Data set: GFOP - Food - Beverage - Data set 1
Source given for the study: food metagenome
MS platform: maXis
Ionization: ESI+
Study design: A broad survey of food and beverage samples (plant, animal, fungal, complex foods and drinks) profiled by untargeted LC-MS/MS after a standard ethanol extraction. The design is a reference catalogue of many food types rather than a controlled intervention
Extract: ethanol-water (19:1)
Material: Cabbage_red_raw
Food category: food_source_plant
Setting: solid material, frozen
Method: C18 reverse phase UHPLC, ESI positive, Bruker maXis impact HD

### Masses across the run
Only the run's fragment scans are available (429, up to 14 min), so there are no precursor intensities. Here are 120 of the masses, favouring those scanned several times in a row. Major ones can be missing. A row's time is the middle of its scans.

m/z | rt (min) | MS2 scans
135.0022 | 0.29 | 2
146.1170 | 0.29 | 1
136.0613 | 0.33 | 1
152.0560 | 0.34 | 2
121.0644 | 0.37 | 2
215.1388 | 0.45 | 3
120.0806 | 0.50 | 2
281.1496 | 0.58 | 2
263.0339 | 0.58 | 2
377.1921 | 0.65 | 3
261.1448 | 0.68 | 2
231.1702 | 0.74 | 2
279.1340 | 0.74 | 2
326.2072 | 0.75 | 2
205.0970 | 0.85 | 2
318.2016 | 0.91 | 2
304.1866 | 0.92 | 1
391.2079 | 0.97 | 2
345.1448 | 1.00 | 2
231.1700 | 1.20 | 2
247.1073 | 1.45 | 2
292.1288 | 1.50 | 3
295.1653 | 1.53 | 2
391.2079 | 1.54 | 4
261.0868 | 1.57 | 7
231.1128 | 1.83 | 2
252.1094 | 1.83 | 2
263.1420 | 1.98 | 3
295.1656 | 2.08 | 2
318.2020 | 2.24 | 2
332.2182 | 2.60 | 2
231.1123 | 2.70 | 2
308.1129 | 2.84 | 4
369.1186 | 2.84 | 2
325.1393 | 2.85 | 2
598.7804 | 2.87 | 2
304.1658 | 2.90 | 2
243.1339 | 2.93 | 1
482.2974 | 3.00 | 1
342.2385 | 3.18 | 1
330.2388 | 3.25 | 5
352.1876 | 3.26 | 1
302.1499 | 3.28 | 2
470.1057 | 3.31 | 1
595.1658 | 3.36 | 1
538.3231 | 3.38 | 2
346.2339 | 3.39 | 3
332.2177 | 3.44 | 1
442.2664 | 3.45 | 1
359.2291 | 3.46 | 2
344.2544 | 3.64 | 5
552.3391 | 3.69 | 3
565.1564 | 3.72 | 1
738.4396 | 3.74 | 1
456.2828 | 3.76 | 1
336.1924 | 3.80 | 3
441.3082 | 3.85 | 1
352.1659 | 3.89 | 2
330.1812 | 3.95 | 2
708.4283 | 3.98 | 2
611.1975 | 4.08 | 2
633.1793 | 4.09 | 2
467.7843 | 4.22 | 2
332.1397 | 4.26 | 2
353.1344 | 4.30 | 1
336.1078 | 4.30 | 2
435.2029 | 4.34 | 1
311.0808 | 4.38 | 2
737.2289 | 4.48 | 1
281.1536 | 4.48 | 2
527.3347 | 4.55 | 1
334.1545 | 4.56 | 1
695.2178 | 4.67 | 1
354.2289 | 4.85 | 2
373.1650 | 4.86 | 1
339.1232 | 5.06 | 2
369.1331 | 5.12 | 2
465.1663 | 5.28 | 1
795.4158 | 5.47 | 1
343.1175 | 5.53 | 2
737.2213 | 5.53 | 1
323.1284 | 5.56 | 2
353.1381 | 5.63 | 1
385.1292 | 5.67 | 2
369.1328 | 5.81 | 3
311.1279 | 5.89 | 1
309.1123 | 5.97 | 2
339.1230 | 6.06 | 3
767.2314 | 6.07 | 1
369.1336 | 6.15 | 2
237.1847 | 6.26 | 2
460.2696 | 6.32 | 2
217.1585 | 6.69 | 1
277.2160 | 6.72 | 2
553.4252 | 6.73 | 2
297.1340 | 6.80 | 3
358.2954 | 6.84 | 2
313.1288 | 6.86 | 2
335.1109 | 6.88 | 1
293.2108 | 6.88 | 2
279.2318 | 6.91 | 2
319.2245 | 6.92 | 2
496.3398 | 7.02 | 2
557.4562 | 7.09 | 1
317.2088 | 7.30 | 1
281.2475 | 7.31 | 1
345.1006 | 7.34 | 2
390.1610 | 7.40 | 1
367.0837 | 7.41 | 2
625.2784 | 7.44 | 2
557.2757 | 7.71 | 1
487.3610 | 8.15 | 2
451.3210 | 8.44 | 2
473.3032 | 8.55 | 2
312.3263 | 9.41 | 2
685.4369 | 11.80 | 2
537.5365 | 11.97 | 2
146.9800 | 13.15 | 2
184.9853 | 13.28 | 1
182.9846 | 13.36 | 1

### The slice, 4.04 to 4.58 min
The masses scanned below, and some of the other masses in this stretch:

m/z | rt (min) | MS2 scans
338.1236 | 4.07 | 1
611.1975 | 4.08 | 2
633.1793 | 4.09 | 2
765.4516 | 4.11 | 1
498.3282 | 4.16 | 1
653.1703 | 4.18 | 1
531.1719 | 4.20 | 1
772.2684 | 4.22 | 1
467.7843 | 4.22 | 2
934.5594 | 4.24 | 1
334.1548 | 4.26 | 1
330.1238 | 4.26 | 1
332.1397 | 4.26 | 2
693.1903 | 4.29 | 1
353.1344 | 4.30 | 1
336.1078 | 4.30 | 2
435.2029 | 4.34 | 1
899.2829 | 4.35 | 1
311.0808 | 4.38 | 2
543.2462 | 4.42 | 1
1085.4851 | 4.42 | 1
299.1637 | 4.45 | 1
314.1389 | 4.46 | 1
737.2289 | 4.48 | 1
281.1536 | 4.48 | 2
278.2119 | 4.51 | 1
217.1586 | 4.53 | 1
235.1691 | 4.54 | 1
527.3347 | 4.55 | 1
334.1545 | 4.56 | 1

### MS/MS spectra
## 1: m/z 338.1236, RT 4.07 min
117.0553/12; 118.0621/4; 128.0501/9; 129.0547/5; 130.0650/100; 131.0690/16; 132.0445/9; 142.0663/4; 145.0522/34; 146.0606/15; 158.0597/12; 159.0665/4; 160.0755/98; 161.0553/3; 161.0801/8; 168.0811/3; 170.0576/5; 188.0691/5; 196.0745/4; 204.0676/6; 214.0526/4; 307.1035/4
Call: Likely formula C16H19NO7 ([M+H]+, ion C16H20NO7+).
Annotated peaks:
160.0755: C10H10NO+
158.0597: C10H8NO+
146.0606: C9H8NO+
145.0522: C9H7NO+•
132.0445: C8H6NO+
130.0650: C9H8N+
129.0547: C6H9O3+
128.0501: C9H6N+
117.0553: C5H9O3+

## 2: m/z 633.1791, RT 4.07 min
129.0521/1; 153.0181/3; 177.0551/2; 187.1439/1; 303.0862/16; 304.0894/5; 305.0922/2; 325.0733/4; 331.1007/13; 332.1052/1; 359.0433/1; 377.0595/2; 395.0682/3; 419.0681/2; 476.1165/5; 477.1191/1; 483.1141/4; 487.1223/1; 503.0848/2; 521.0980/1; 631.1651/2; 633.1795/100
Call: Likely Neohesperidin, COc1ccc(C2CC(=O)c3c(O)cc(OC4OC(CO)C(O)C(O)C4OC4OC(C)C(O)C(O)C4O)cc3O2)cc1O or a close isomer (C28H34O15, [M+Na]+). Class: Flavonoids.
Structure candidates for C28H34O15 [M+Na]+, most likely first:
Neohesperidin, COc1ccc(C2CC(=O)c3c(O)cc(OC4OC(CO)C(O)C(O)C4OC4OC(C)C(O)C(O)C4O)cc3O2)cc1O: 0.09
Hesperidin, COc1ccc(C2CC(=O)c3c(O)cc(OC4OC(COC5OC(C)C(O)C(O)C5O)C(O)C(O)C4O)cc3O2)cc1O: 0.06
COc1cc(C2CC(=O)c3c(O)cc(OC4OC(CO)C(O)C(O)C4OC4OC(C)C(O)C(O)C4O)cc3O2)ccc1O: 0.06
COc1ccc(C=CC(=O)c2c(O)cc(OC3OC(CO)C(O)C(O)C3OC3OC(C)C(O)C(O)C3O)cc2O)cc1O: 0.06
Clematin, COc1cc(C2CC(=O)c3c(O)cc(OC4OC(COC5OC(C)C(O)C(O)C5O)C(O)C(O)C4O)cc3O2)ccc1O: 0.04
none of these: 0.69
Annotated peaks:
633.1795: precursor
487.1223: C24H23O11+
483.1141: C21H23O13+
476.1165: C19H24O14+•
359.0433: C8H16NaO14+
331.1007: C14H19O9+
325.0733: C9H18NaO11+
303.0862: C16H15O6+
177.0551: C10H9O3+
153.0181: C7H5O4+
129.0521: C4H10NaO3+

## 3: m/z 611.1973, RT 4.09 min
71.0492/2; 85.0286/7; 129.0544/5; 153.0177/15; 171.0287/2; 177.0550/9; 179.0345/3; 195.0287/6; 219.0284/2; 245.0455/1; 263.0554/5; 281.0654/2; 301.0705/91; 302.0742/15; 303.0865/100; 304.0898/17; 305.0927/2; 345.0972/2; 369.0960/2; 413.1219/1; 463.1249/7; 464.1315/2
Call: Elutes with scan 2, and together they fit one molecule, C28H34O15, as [M+Na]+ there and [M+H]+ here. From this scan alone: Level 3: C28H34O15 | [M+H]+ | Hesperidin or isomer | COc1ccc(C2CC(=O)c3c(O)cc(OC4OC(COC5OC(C)C(O)C(O)C5O)C(O)C(O)C4O)cc3O2)cc1O The spectrum does not separate it from Neohesperidin (COc1ccc(C2CC(=O)c3c(O)cc(OC4OC(CO)C(O)C(O)C4OC4OC(C)C(O)C(O)C4O)cc3O2)cc1O). (Flavonoids).
Annotated peaks:
413.1219: C22H21O8+
369.0960: C20H17O7+
345.0972: C18H17O7+
303.0865: C16H15O6+
301.0705: C16H13O6+
281.0654: C13H13O7+
263.0554: C13H11O6+
219.0284: C11H7O5+
195.0287: C9H7O5+
179.0345: C9H7O4+
177.0550: C10H9O3+
171.0287: C7H7O5+
153.0177: C7H5O4+
129.0544: C6H9O3+
85.0286: C4H5O2+
71.0492: C4H7O+

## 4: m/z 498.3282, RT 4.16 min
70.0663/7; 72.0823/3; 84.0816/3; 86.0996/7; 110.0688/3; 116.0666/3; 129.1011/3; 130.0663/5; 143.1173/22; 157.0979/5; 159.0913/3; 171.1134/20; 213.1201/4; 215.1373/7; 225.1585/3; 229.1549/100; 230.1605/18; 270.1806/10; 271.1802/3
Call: Composition C24H44N5O6+; not identified further.
Annotated peaks:
270.1806: C13H24N3O3+
229.1549: C11H21N2O3+
171.1134: C8H15N2O2+
143.1173: C7H15N2O+

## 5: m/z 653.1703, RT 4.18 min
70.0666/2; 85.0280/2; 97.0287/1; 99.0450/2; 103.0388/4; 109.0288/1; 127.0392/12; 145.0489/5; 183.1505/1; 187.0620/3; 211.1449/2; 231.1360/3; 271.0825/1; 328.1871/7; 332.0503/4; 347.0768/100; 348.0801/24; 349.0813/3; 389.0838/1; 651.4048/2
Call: Composition C29H33O17+; not identified further.
Annotated peaks:
347.0768: C17H15O8+
145.0489: C6H9O4+
127.0392: C6H7O3+
103.0388: C4H7O3+

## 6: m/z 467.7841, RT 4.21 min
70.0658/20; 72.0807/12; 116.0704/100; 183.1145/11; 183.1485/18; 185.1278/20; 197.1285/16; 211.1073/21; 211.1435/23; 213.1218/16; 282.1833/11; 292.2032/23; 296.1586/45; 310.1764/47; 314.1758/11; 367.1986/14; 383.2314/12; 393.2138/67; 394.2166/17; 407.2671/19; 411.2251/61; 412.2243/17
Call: Fragments with one fitting formula: 116.0704 C5H10NO2+, 72.0807 C4H10N+.

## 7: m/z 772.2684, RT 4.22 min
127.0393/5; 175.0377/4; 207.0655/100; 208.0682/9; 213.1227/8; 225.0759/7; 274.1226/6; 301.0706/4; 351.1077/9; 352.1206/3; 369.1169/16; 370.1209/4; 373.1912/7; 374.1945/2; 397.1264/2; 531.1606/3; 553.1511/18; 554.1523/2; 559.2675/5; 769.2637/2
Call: Likely formula C34H42O19 ([M+NH4]+, ion C34H46NO19+). Class: Cinnamic acids and derivatives.
Structure candidates for C34H42O19 [M+NH4]+, most likely first:
3',6-Disinapoylsucrose, COc1cc(C=CC(=O)OCC2OC(OC3(CO)OC(CO)C(O)C3OC(=O)C=Cc3cc(OC)c(O)c(OC)c3)C(O)C(O)C2O)cc(OC)c1O: 0.07
Sibiricose A4, COc1cc(C=CC(=O)OC2C(CO)OC(OC3(CO)OC(CO)C(O)C3OC(=O)C=Cc3cc(OC)c(O)c(OC)c3)C(O)C2O)cc(OC)c1O: 0.06
COc1cc(C=CC(=O)OCC2OC(CO)(OC3OC(CO)C(O)C(OC(=O)C=Cc4cc(OC)c(O)c(OC)c4)C3O)C(O)C2O)cc(OC)c1O: 0.05
1,2-Disinapoylgentiobiose, COc1cc(C=CC(=O)OC2OC(COC3OC(CO)C(O)C(O)C3O)C(O)C(O)C2OC(=O)C=Cc2cc(OC)c(O)c(OC)c2)cc(OC)c1O: 0.04
COc1cc(C=CC(=O)OC2C(OC3(CO)OC(CO)C(O)C3OC(=O)C=Cc3cc(OC)c(O)c(OC)c3)OC(CO)C(O)C2O)cc(OC)c1O: 0.04
none of these: 0.74
Annotated peaks:
369.1169: C17H21O9+
351.1077: C17H19O8+
274.1226: C19H16NO+
225.0759: C11H13O5+
207.0655: C11H11O4+
127.0393: C6H7O3+

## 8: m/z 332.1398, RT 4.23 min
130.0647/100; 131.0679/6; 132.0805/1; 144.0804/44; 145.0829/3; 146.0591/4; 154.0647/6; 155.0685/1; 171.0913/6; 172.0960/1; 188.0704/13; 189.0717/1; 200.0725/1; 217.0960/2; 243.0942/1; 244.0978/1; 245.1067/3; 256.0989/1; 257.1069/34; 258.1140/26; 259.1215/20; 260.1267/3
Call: Ranked ion formulas (unconfirmed): C20H18N3O2+, score 0.48. Neutral losses: C2H5NO2 to 257.1069. Fragments with one fitting formula: 171.0913 C11H11N2+, 144.0804 C10H10N+, 130.0647 C9H8N+. Commonly read as 130.0647 (indole methylene), though other structures fit.

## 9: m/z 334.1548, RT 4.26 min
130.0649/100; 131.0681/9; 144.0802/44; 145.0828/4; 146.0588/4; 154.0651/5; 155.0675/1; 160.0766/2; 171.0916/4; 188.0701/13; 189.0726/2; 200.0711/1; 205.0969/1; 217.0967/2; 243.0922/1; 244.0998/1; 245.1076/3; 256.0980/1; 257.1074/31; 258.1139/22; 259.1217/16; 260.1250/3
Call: [M+H]+ of C20H19N3O2; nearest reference O=C(O)C(Cc1c[nH]c2ccccc12)NCc1c[nH]c2ccccc12, or a close isomer.
Annotated peaks:
217.0967: C12H13N2O2+
205.0969: C11H13N2O2+
188.0701: C11H10NO2+
146.0588: C9H8NO+
144.0802: C10H10N+
130.0649: C9H8N+

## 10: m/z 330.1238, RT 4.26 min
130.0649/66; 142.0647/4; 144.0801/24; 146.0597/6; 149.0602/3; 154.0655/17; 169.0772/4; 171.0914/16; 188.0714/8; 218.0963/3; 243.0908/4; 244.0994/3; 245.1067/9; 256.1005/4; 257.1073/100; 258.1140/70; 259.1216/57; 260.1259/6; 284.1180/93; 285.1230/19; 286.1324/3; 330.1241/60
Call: Likely formula C20H15N3O2 ([M+H]+, ion C20H16N3O2+).
Structure candidates for C20H15N3O2 [M+H]+, most likely first:
3,4-bis(1H-indol-3-yl)-1H-pyrrole-2,5-diol, Oc1[nH]c(O)c(-c2c[nH]c3ccccc23)c1-c1c[nH]c2ccccc12: 0.12
O=C(O)C1Cc2c([nH]c3ccccc23)C(c2c[nH]c3ccccc23)=N1 (in silico): 0.05
O=C1NC(=O)C2C1c1c[nH]c3cccc(c13)C1Cc3ccccc3N12 (in silico): 0.03
none of these: 0.80
Annotated peaks:
330.1241: precursor
284.1180: C19H14N3+ (CH2O2 lost)
258.1140: C18H14N2+•
257.1073: C18H13N2+ (C2H3NO2 lost)
245.1067: C17H13N2+ (C3H3NO2 lost)
171.0914: C11H11N2+
154.0655: C11H8N+
146.0597: C9H8NO+
144.0801: C10H10N+
142.0647: C10H8N+
130.0649: C9H8N+

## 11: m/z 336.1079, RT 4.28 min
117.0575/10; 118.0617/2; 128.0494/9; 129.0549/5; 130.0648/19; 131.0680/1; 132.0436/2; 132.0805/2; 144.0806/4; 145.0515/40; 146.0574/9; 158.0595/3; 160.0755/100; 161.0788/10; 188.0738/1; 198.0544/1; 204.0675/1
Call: Composition C16H18NO7+; not identified further.
Annotated peaks:
160.0755: C10H10NO+
145.0515: C9H7NO+•
144.0806: C10H10N+
130.0648: C9H8N+
129.0549: C6H9O3+
128.0494: C9H6N+
117.0575: C8H7N+•

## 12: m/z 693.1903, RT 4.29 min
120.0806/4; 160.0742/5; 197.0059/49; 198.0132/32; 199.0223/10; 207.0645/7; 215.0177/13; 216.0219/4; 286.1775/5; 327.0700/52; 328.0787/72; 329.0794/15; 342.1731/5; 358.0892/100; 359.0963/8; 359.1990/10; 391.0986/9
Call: Ion formula probably C32H34N2NaO14+.
Annotated peaks:
359.1990: C25H27O2+
359.0963: C15H19O10+
358.0892: C16H17NNaO7+
328.0787: C15H15NNaO6+
327.0700: C14H15O9+
286.1775: C16H25NNaO2+
215.0177: C8H7O7+
207.0645: C11H11O4+
197.0059: C6H6NaO6+
120.0806: C8H10N+

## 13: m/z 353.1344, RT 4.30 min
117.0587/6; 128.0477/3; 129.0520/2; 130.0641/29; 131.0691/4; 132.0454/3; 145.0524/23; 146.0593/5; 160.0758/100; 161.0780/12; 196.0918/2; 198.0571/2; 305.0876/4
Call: Composition C16H21N2O7+; not identified further. Another ion of the same compound would help confirm this.
Annotated peaks:
160.0758: C10H10NO+
146.0593: C9H8NO+
145.0524: C9H7NO+•
130.0641: C9H8N+

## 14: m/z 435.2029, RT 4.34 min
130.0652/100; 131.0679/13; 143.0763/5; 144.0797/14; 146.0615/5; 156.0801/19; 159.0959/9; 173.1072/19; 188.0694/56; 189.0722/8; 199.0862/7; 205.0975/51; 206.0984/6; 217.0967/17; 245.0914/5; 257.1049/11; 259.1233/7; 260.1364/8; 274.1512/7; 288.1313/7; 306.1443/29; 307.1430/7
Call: Tentatively 1,1'-Ethylidenebistryptophan, CC(n1cc(CC(N)C(=O)O)c2ccccc21)n1cc(CC(N)C(=O)O)c2ccccc21 (C24H26N4O4, [M+H]+).
Structure candidates for C24H26N4O4 [M+H]+, most likely first:
1,1'-Ethylidenebistryptophan, CC(n1cc(CC(N)C(=O)O)c2ccccc21)n1cc(CC(N)C(=O)O)c2ccccc21: 0.67
none of these: 0.33
Annotated peaks:
307.1430: C19H19N2O2+
306.1443: C15H20N3O4+
259.1233: C18H15N2+
257.1049: C15H15NO3+•
245.0914: C13H13N2O3+
217.0967: C12H13N2O2+
205.0975: C11H13N2O2+
199.0862: C12H11N2O+
173.1072: C11H13N2+
156.0801: C11H10N+
144.0797: C10H10N+
130.0652: C9H8N+

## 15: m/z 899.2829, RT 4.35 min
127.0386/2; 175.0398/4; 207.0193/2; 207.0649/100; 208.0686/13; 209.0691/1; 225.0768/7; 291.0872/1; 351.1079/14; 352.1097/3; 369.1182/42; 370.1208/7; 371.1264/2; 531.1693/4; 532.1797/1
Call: Composition C40H51O23+; not identified further.
Annotated peaks:
369.1182: C17H21O9+
351.1079: C17H19O8+
207.0649: C11H11O4+

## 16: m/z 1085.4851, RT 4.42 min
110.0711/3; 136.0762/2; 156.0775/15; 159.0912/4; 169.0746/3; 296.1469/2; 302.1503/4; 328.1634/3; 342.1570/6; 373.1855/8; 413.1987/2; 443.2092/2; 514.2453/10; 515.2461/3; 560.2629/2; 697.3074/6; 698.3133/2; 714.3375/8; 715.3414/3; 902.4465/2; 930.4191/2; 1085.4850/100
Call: Fragments with one fitting formula: 159.0912 C10H11N2+, 110.0711 C5H8N3+. Commonly read as 159.0912 (tryptophan immonium), 110.0711 (histidine immonium), though other structures fit.

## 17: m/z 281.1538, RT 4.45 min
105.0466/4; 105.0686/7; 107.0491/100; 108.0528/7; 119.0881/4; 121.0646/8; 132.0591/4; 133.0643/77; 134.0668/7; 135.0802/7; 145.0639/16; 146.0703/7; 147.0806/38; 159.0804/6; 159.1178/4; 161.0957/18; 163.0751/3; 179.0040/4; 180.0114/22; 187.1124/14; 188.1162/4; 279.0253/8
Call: Composition C19H21O2+; not identified further.
Annotated peaks:
187.1124: C13H15O+ (C6H6O lost)
161.0957: C11H13O+
159.0804: C11H11O+
147.0806: C10H11O+
145.0639: C10H9O+
135.0802: C9H11O+
133.0643: C9H9O+
121.0646: C8H9O+
107.0491: C7H7O+

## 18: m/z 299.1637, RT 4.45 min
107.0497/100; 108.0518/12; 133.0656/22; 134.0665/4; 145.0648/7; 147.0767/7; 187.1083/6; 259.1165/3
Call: Ion formula probably C19H23O3+. Another ion of the same compound would help confirm this.
Annotated peaks:
145.0648: C10H9O+
107.0497: C7H7O+

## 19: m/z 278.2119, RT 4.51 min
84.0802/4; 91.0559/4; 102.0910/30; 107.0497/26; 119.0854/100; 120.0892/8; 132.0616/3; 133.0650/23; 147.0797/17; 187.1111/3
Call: Composition C17H28NO2+; not identified further.
Annotated peaks:
147.0797: C10H11O+
133.0650: C9H9O+
119.0854: C9H11+
107.0497: C7H7O+
102.0910: C5H12NO+
84.0802: C5H10N+

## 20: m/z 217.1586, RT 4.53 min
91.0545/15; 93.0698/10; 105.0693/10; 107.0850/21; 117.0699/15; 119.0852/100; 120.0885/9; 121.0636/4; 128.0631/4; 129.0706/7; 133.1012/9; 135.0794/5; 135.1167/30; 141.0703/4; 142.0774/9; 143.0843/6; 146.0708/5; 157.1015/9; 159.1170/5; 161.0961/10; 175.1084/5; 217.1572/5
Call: Composition C15H21O+; not identified further. Class: Prenol lipids.
Structure candidates for C15H20O [M+H]+, most likely first:
ar-Turmerone, CC(C)=CC(=O)CC(C)c1ccc(C)cc1: 0.10
none of these: 0.90
Annotated peaks:
217.1572: precursor
161.0961: C11H13O+ (C4H8 lost)
159.1170: C12H15+ (C3H6O lost)
157.1015: C12H13+ (C3H8O lost)
135.1167: C10H15+ (C5H6O lost)
135.0794: C9H11O+ (C6H10 lost)
133.1012: C10H13+ (C5H8O lost)
129.0706: C10H9+ (C5H12O lost)
119.0852: C9H11+ (C6H10O lost)
117.0699: C9H9+
107.0850: C8H11+
105.0693: C8H9+
93.0698: C7H9+
91.0545: C7H7+

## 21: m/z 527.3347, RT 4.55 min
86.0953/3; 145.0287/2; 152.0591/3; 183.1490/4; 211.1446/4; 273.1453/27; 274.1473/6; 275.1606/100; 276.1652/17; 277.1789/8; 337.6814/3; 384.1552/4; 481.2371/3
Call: Composition C30H48NaO6+; not identified further.
Annotated peaks:
277.1789: C17H25O3+
275.1606: C15H24NaO3+
273.1453: C15H22NaO3+

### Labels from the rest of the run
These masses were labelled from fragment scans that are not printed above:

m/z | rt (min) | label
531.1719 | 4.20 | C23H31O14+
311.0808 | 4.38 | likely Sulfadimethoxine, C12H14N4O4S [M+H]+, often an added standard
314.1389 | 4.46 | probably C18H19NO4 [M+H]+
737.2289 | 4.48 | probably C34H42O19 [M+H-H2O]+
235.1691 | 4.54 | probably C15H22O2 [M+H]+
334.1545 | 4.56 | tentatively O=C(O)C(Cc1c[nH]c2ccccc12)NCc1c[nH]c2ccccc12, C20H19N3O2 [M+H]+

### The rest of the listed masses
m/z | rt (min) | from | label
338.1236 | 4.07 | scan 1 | probably C16H19NO7 [M+H]+
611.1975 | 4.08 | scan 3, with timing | tentatively Hesperidin or an isomer, C28H34O15 [M+H]+, though it may just be [M+H]+ of the molecule that gives 633.1793 (likely Neohesperidin or an isomer)
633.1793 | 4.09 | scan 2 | likely Neohesperidin or an isomer, C28H34O15 [M+Na]+
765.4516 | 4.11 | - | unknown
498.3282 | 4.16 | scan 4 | C24H44N5O6+
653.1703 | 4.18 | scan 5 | C29H33O17+
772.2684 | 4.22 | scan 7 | probably C34H42O19 [M+NH4]+
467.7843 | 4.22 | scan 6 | unknown
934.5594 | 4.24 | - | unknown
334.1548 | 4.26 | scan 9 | tentatively O=C(O)C(Cc1c[nH]c2ccccc12)NCc1c[nH]c2ccccc12 or an isomer, C20H19N3O2 [M+H]+
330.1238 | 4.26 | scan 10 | probably C20H15N3O2 [M+H]+
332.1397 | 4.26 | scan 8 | unknown
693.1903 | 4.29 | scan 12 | tentatively C32H34N2NaO14+
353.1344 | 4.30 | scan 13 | probably C16H21N2O7+
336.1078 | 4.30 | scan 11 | C16H18NO7+
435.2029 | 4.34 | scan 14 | tentatively 1,1'-Ethylidenebistryptophan, C24H26N4O4 [M+H]+
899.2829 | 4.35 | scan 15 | C40H51O23+
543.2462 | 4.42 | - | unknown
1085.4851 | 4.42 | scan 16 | unknown
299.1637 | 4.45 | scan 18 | tentatively C19H23O3+
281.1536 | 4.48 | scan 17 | C19H21O2+
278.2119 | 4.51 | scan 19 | C17H28NO2+
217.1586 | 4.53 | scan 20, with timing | probably [M+H-H2O]+ of the molecule that gives 235.1691 (C15H22O2)
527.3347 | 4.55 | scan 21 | C30H48NaO6+

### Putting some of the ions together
- At 4.54 min, 2 masses probably come from one molecule, C15H22O2: 235.1691 [M+H]+ and 217.1586 [M+H-H2O]+.